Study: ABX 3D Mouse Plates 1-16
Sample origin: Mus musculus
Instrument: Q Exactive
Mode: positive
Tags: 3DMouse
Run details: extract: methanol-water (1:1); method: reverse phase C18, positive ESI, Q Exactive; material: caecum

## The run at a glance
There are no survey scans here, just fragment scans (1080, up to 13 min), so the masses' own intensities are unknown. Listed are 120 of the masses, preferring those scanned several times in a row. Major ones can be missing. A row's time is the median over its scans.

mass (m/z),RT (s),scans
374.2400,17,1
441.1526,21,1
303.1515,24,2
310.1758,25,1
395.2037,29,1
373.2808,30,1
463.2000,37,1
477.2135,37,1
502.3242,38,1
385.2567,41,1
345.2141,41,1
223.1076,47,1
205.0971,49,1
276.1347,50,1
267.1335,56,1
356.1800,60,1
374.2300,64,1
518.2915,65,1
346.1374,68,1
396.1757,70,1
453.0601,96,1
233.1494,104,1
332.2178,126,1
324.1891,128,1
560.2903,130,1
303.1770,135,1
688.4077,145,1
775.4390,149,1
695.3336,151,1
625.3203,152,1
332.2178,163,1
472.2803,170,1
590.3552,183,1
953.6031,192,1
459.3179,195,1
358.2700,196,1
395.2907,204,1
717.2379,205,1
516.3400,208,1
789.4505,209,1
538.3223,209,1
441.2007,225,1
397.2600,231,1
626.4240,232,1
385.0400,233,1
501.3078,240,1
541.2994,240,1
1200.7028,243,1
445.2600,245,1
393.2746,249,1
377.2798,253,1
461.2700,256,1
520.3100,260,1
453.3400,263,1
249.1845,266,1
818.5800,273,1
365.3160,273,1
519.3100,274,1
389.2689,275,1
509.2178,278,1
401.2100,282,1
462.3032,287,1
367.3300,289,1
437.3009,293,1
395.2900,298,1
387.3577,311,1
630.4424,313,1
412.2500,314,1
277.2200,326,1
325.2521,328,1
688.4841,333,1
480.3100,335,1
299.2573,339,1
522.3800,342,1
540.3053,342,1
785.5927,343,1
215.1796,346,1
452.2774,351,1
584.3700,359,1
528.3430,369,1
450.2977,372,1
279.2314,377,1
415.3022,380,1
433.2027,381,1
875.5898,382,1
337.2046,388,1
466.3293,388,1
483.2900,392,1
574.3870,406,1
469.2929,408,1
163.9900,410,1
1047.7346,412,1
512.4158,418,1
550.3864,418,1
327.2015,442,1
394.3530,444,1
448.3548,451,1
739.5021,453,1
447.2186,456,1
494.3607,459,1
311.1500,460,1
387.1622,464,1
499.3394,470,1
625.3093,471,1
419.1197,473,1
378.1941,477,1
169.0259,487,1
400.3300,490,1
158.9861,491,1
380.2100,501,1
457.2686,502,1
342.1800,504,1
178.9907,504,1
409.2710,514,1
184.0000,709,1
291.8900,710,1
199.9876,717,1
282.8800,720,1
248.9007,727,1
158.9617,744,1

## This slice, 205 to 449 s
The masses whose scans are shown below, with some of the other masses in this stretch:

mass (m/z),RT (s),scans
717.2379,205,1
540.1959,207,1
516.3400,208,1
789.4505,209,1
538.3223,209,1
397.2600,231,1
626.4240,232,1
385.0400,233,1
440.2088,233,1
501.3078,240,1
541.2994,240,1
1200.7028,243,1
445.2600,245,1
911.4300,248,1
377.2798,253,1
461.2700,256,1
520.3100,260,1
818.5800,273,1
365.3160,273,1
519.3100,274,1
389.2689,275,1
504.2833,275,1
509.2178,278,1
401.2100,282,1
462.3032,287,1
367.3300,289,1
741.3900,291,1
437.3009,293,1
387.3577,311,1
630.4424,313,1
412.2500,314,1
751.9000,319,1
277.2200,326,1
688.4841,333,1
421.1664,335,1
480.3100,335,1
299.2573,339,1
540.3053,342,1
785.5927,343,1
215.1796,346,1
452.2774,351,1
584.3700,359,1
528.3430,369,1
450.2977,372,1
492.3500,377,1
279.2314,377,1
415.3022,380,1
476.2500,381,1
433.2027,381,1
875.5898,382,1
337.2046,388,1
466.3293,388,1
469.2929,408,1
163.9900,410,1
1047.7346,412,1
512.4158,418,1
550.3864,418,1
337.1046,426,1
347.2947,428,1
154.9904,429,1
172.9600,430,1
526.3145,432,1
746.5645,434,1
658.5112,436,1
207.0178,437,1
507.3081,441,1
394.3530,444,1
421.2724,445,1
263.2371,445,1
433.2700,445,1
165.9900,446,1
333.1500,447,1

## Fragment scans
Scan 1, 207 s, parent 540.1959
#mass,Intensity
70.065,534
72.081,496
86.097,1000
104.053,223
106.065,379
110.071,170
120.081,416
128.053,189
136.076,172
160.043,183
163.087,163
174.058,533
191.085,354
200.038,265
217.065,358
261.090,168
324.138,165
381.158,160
Small ions: 136.076 C8H10NO+, 120.081 C8H10N+, 110.071 C5H8N3+, 106.065 C7H8N+, 86.097 C5H12N+, 72.081 C4H10N+, 70.065 C4H8N+. Often a marker: 136.076 (tyrosine immonium), 120.081 (phenylalanine immonium), 110.071 (histidine immonium); isomers are possible. No confident formula. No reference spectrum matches.

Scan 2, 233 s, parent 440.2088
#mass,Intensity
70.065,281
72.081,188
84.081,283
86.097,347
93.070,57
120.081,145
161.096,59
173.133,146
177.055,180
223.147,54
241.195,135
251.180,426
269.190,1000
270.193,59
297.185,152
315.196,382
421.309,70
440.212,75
Tentative composition C22H34NO6S+. Likely class: Prenol lipids.
Peaks:
- m/z 70.065 C4H8N+
- m/z 72.081 C4H10N+
- m/z 84.081 C5H10N+
- m/z 86.097 C5H12N+
- m/z 93.070 C7H9+
- m/z 120.081 C8H10N+
- m/z 161.096 C11H13O+
- m/z 173.133 C13H17+
- m/z 177.055 C10H9O3+
- m/z 241.195 C18H25+
- m/z 251.180 C19H23+
- m/z 269.190 C19H25O+
- m/z 297.185 C20H25O2+
- m/z 315.196 C20H27O3+
- m/z 440.212 precursor

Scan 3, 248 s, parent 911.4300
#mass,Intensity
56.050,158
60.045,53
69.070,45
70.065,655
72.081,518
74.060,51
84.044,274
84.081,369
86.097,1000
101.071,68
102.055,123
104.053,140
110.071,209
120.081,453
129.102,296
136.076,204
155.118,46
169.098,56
Small ions: 169.098 C8H13N2O2+, 136.076 C8H10NO+, 129.102 C6H13N2O+, 120.081 C8H10N+, 110.071 C5H8N3+, 102.055 C4H8NO2+, 101.071 C4H9N2O+, 86.097 C5H12N+, 84.081 C5H10N+, 84.044 C4H6NO+, 74.060 C3H8NO+, 72.081 C4H10N+, 70.065 C4H8N+, 60.045 C2H6NO+, 56.050 C3H6N+. Often a marker: 136.076 (tyrosine immonium), 120.081 (phenylalanine immonium), 110.071 (histidine immonium); isomers are possible. No confident formula. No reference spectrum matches.

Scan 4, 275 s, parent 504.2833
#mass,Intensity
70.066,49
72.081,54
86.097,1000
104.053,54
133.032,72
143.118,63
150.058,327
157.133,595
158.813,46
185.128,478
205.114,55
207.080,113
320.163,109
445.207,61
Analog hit: a known compound | CCC(C)C(N)C(=O)NC(C(=O)NCC(=O)NC(CC(C)C)C(=O)NC(CCSC)C(=O)O)C(C)CC | [M+H]+ | delta -42.0470 | -C3H6. 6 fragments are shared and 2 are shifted. Likely C22H41N5O6S, observed as [M+H]+. Treat the relationship as a lead only.
Peaks:
- m/z 86.097 C5H12N+
- m/z 104.053 C4H10NS+
- m/z 133.032 C5H9O2S+
- m/z 143.118 C7H15N2O+
- m/z 150.058 C5H12NO2S+
- m/z 157.133 C8H17N2O+
- m/z 185.128 C9H17N2O2+
- m/z 320.163 C13H26N3O4S+

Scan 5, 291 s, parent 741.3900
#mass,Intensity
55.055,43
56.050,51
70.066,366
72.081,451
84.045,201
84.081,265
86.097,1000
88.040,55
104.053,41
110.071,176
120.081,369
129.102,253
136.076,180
Small ions: 136.076 C8H10NO+, 129.102 C6H13N2O+, 120.081 C8H10N+, 110.071 C5H8N3+, 88.040 C3H6NO2+, 86.097 C5H12N+, 84.081 C5H10N+, 84.045 C4H6NO+, 72.081 C4H10N+, 70.066 C4H8N+, 56.050 C3H6N+. Often a marker: 136.076 (tyrosine immonium), 120.081 (phenylalanine immonium), 110.071 (histidine immonium); isomers are possible. No confident formula. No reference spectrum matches.

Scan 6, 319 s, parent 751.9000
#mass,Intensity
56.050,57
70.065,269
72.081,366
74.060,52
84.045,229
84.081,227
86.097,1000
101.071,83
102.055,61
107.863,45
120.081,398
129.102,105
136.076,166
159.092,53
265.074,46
Small ions: 159.092 C10H11N2+, 129.102 C6H13N2O+, 120.081 C8H10N+, 102.055 C4H8NO2+, 101.071 C4H9N2O+, 86.097 C5H12N+, 84.081 C5H10N+, 84.045 C4H6NO+, 74.060 C3H8NO+, 72.081 C4H10N+, 70.065 C4H8N+, 56.050 C3H6N+. Often a marker: 120.081 (phenylalanine immonium), 86.097 (leucine or isoleucine immonium), 84.081 (lysine or pipecolate immonium); isomers are possible. No confident formula. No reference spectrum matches.

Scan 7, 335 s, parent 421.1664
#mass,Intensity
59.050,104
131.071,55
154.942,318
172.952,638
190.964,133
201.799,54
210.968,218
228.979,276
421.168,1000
Small ions: 131.071 C6H11O3+, 59.050 C3H7O+. No confident formula. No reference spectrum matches.

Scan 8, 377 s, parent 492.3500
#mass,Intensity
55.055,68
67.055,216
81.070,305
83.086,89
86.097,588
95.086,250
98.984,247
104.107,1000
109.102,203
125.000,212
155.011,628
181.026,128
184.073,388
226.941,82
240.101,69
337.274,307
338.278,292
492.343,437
Small ions: 109.102 C8H13+, 104.107 C5H14NO+, 95.086 C7H11+, 86.097 C5H12N+, 83.086 C6H11+, 81.070 C6H9+, 67.055 C5H7+, 55.055 C4H7+. Often a marker: 104.107 (choline); isomers are possible. No confident formula. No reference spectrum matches.

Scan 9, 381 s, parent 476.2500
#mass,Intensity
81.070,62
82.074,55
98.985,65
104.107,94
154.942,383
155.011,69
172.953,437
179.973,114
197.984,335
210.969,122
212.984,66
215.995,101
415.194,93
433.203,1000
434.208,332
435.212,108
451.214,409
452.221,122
Small ions: 104.107 C5H14NO+, 81.070 C6H9+. No confident formula. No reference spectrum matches.

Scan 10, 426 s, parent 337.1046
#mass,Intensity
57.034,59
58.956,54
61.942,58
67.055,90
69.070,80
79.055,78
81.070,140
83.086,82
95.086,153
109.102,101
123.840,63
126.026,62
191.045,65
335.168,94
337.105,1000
Tentative composition C18H18NaO5+.
Peaks:
- m/z 57.034 C3H5O+
- m/z 67.055 C5H7+
- m/z 69.070 C5H9+
- m/z 79.055 C6H7+
- m/z 81.070 C6H9+
- m/z 83.086 C6H11+
- m/z 95.086 C7H11+
- m/z 109.102 C8H13+
- m/z 337.105 precursor

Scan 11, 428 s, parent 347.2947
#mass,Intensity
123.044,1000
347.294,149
Tentative composition C23H39O2+.
Peaks:
- m/z 123.044 C7H7O2+
- m/z 347.294 precursor
Possible structures for C23H38O2 [M+H]+ (probability):
- hexadecyl benzoate, CCCCCCCCCCCCCCCCOC(=O)c1ccccc1: 22%
- hexadecan-2-yl benzoate, CCCCCCCCCCCCCCC(C)OC(=O)c1ccccc1: 5%
- other: 73%

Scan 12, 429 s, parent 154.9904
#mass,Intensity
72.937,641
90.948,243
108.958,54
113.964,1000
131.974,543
Reads as inorganic or metal-containing ion.

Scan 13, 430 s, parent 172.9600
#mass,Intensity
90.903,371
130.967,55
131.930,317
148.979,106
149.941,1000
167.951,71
Reads as inorganic or metal-containing ion.

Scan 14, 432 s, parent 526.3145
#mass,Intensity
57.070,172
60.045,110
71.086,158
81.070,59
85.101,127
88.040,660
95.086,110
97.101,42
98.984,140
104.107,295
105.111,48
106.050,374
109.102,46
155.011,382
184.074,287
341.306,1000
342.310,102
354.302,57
Tentatively the lipid LPS 18:0 (C24H48NO9P, [M+H]+).
Peaks:
- m/z 57.070 C4H9+
- m/z 60.045 C2H6NO+
- m/z 71.086 C5H11+
- m/z 81.070 C6H9+
- m/z 85.101 C6H13+
- m/z 88.040 C3H6NO2+
- m/z 95.086 C7H11+
- m/z 97.101 C7H13+
- m/z 98.984 H4O4P+
- m/z 104.107 C5H14NO+
- m/z 106.050 C3H8NO3+
- m/z 109.102 C8H13+
- m/z 155.011 C3H8O5P+
- m/z 184.074 C5H15NO4P+
- m/z 341.306 C21H41O3+

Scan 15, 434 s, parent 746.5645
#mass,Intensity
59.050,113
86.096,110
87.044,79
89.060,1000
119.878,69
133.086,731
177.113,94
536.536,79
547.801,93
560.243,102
Likely formula C37H76O13 ([M+NH4]+, ion C37H80NO13+). Likely class: Organooxygen compounds.
Peaks:
- m/z 59.050 C3H7O+
- m/z 87.044 C4H7O2+
- m/z 89.060 C4H9O2+
- m/z 133.086 C6H13O3+
- m/z 177.113 C8H17O4+
Possible structures for C37H76O13 [M+NH4]+ (probability):
- CCCCCCCCCCCCCOCCOCCOCCOCCOCCOCCOCCOCCOCCOCCOCCOCCO: 46%
- CC(C)CCCCCCCCCCOCCOCCOCCOCCOCCOCCOCCOCCOCCOCCOCCOCCO: 4%
- other: 50%

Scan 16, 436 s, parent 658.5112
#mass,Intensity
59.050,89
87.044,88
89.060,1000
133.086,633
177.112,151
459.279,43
Likely formula C33H68O11 ([M+NH4]+, ion C33H72NO11+). Likely class: Organooxygen compounds.
Peaks:
- m/z 59.050 C3H7O+
- m/z 87.044 C4H7O2+
- m/z 89.060 C4H9O2+
- m/z 133.086 C6H13O3+
- m/z 177.112 C8H17O4+
- m/z 459.279 C20H43O11+
Possible structures for C33H68O11 [M+NH4]+ (probability):
- C13-Alcohol-10-ethoxylate, CCCCCCCCCCCCCOCCOCCOCCOCCOCCOCCOCCOCCOCCOCCO: 23%
- CCCCCCCCCCCC(C)OCCOCCOCCOCCOCCOCCOCCOCCOCCOCCO: 20%
- CC(C)CCCCCCCCCCOCCOCCOCCOCCOCCOCCOCCOCCOCCOCCO: 5%
- other: 52%

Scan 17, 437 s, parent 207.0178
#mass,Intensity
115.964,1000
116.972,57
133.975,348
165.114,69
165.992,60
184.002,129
Reads as inorganic or metal-containing ion. This scan alone may not settle the call.

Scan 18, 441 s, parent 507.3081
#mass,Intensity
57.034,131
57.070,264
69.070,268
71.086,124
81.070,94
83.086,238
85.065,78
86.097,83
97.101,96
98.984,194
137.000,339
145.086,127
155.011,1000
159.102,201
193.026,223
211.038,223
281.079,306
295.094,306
Tentative composition C25H48O8P+. Likely class: Glycerophospholipids.
Peaks:
- m/z 57.034 C3H5O+
- m/z 57.070 C4H9+
- m/z 69.070 C5H9+
- m/z 71.086 C5H11+
- m/z 81.070 C6H9+
- m/z 83.086 C6H11+
- m/z 85.065 C5H9O+
- m/z 97.101 C7H13+
- m/z 98.984 H4O4P+
- m/z 137.000 C3H6O4P+
- m/z 145.086 C7H13O3+
- m/z 155.011 C3H8O5P+
- m/z 159.102 C8H15O3+
- m/z 193.026 C6H10O5P+
- m/z 211.038 C6H12O6P+
- m/z 281.079 C10H18O7P+
- m/z 295.094 C11H20O7P+

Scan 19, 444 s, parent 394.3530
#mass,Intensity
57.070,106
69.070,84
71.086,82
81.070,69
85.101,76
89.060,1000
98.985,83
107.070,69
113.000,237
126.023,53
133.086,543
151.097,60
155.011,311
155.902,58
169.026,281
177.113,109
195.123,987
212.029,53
Tentative composition C21H48NO5+. Likely class: Organooxygen compounds.
Peaks:
- m/z 57.070 C4H9+
- m/z 69.070 C5H9+
- m/z 71.086 C5H11+
- m/z 81.070 C6H9+
- m/z 85.101 C6H13+
- m/z 107.070 C4H11O3+
- m/z 151.097 C6H15O4+
- m/z 195.123 C8H19O5+
Possible structures for C21H44O5 [M+NH4]+ (probability):
- 2-[2-[2-(2-tridecoxyethoxy)ethoxy]ethoxy]ethanol, CCCCCCCCCCCCCOCCOCCOCCOCCO: 27%
- 2-[2-[2-(2-tridecan-7-yloxyethoxy)ethoxy]ethoxy]ethanol, CCCCCCC(CCCCCC)OCCOCCOCCOCCO: 4%
- CCCCCCCCCCCC(C)OCCOCCOCCOCCO (in silico): 4%
- other: 65%

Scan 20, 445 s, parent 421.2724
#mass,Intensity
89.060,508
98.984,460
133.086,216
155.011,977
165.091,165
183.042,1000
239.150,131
Small ions: 133.086 C6H13O3+, 89.060 C4H9O2+. Often a marker: 133.086 (polyethylene glycol unit), 89.060 (polyethylene glycol unit); isomers are possible. Candidate ion formulas, none certain: C21H42O6P+ 0.39. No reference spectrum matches.

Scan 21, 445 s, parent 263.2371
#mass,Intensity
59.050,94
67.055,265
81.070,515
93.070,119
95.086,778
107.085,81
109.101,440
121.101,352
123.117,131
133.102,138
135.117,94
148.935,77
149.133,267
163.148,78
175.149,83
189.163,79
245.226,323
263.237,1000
Composition C18H31O+; not identified further. Likely class: Fatty Acyls.
Peaks:
- m/z 59.050 C3H7O+
- m/z 67.055 C5H7+
- m/z 81.070 C6H9+
- m/z 93.070 C7H9+
- m/z 95.086 C7H11+
- m/z 107.085 C8H11+
- m/z 109.101 C8H13+
- m/z 121.101 C9H13+
- m/z 123.117 C9H15+
- m/z 133.102 C10H13+
- m/z 135.117 C10H15+
- m/z 149.133 C11H17+
- m/z 163.148 C12H19+
- m/z 175.149 C13H19+
- m/z 189.163 C14H21+
- m/z 245.226 C18H29+
- m/z 263.237 precursor

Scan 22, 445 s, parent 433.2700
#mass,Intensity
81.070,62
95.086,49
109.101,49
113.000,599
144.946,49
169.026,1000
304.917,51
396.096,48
Small ions: 81.070 C6H9+. Candidate ion formulas, none certain: C22H42O6P+ 0.15. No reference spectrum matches.

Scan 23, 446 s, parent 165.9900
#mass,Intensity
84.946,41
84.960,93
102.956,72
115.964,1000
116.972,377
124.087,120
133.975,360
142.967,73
Reads as inorganic or metal-containing ion.

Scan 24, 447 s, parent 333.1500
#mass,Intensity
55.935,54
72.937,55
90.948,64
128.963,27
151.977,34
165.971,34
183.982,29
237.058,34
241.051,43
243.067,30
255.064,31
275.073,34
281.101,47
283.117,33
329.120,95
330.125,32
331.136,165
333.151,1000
Probably not a sample metabolite as such: iron adduct ion, FeC18H29O2+.

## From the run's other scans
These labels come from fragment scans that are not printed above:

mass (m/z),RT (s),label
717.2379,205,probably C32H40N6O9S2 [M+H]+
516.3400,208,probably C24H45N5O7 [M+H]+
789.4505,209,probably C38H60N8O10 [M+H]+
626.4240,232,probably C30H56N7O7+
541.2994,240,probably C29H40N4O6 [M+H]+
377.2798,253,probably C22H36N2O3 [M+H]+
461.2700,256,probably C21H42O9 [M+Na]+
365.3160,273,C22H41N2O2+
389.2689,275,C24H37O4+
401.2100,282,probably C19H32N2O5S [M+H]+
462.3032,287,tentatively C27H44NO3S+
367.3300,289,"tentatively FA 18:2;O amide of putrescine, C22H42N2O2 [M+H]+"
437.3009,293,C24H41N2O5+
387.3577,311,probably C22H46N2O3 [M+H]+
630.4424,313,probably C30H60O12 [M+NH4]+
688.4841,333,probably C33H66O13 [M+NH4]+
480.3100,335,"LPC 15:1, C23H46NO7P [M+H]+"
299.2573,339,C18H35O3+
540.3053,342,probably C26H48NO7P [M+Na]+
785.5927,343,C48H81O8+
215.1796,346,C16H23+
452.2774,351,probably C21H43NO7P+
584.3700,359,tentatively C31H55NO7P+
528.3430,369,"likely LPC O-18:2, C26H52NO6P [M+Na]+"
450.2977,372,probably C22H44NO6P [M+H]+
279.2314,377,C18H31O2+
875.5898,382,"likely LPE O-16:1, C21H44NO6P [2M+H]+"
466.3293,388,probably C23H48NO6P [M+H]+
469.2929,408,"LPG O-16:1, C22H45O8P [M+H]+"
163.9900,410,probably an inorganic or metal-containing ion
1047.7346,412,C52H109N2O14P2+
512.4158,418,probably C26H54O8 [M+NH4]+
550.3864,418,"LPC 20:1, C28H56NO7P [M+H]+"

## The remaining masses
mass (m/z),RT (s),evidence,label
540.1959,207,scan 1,no label
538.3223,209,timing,probably [M+Na]+ of the molecule that gives 516.3400 (C24H45N5O7)
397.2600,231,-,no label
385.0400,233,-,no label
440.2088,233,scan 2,tentatively C22H34NO6S+
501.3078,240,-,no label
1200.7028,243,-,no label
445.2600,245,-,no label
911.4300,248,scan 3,no label
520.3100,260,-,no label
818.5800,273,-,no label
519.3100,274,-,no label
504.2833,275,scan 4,probably C22H41N5O6S [M+H]+
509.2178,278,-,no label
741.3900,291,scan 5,no label
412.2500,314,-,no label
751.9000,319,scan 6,no label
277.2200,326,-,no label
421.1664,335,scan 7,no label
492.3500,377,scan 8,no label
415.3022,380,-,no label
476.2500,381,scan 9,no label
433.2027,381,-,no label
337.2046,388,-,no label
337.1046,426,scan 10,tentatively C18H18NaO5+
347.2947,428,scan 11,tentatively C23H39O2+
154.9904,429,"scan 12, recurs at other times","probably an inorganic or metal-containing ion (perhaps background, or a peak's tail)"
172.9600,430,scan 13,probably an inorganic or metal-containing ion
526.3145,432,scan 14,"tentatively LPS 18:0, C24H48NO9P [M+H]+"
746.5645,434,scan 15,probably C37H76O13 [M+NH4]+
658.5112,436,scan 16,probably C33H68O11 [M+NH4]+
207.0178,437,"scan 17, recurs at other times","probably an inorganic or metal-containing ion (perhaps background, or a peak's tail)"
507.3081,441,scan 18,tentatively C25H48O8P+
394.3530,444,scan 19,"tentatively C21H48NO5+, in a PEG-type series, so probably a contaminant"
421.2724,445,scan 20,no label
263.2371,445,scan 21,C18H31O+
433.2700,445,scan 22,no label
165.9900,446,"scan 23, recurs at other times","probably an inorganic or metal-containing ion (perhaps background, or a peak's tail)"
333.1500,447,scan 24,probably an iron adduct ion

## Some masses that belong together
- At 208 s, 2 masses probably come from one molecule, C24H45N5O7: 516.3400 [M+H]+ and 538.3223 [M+Na]+.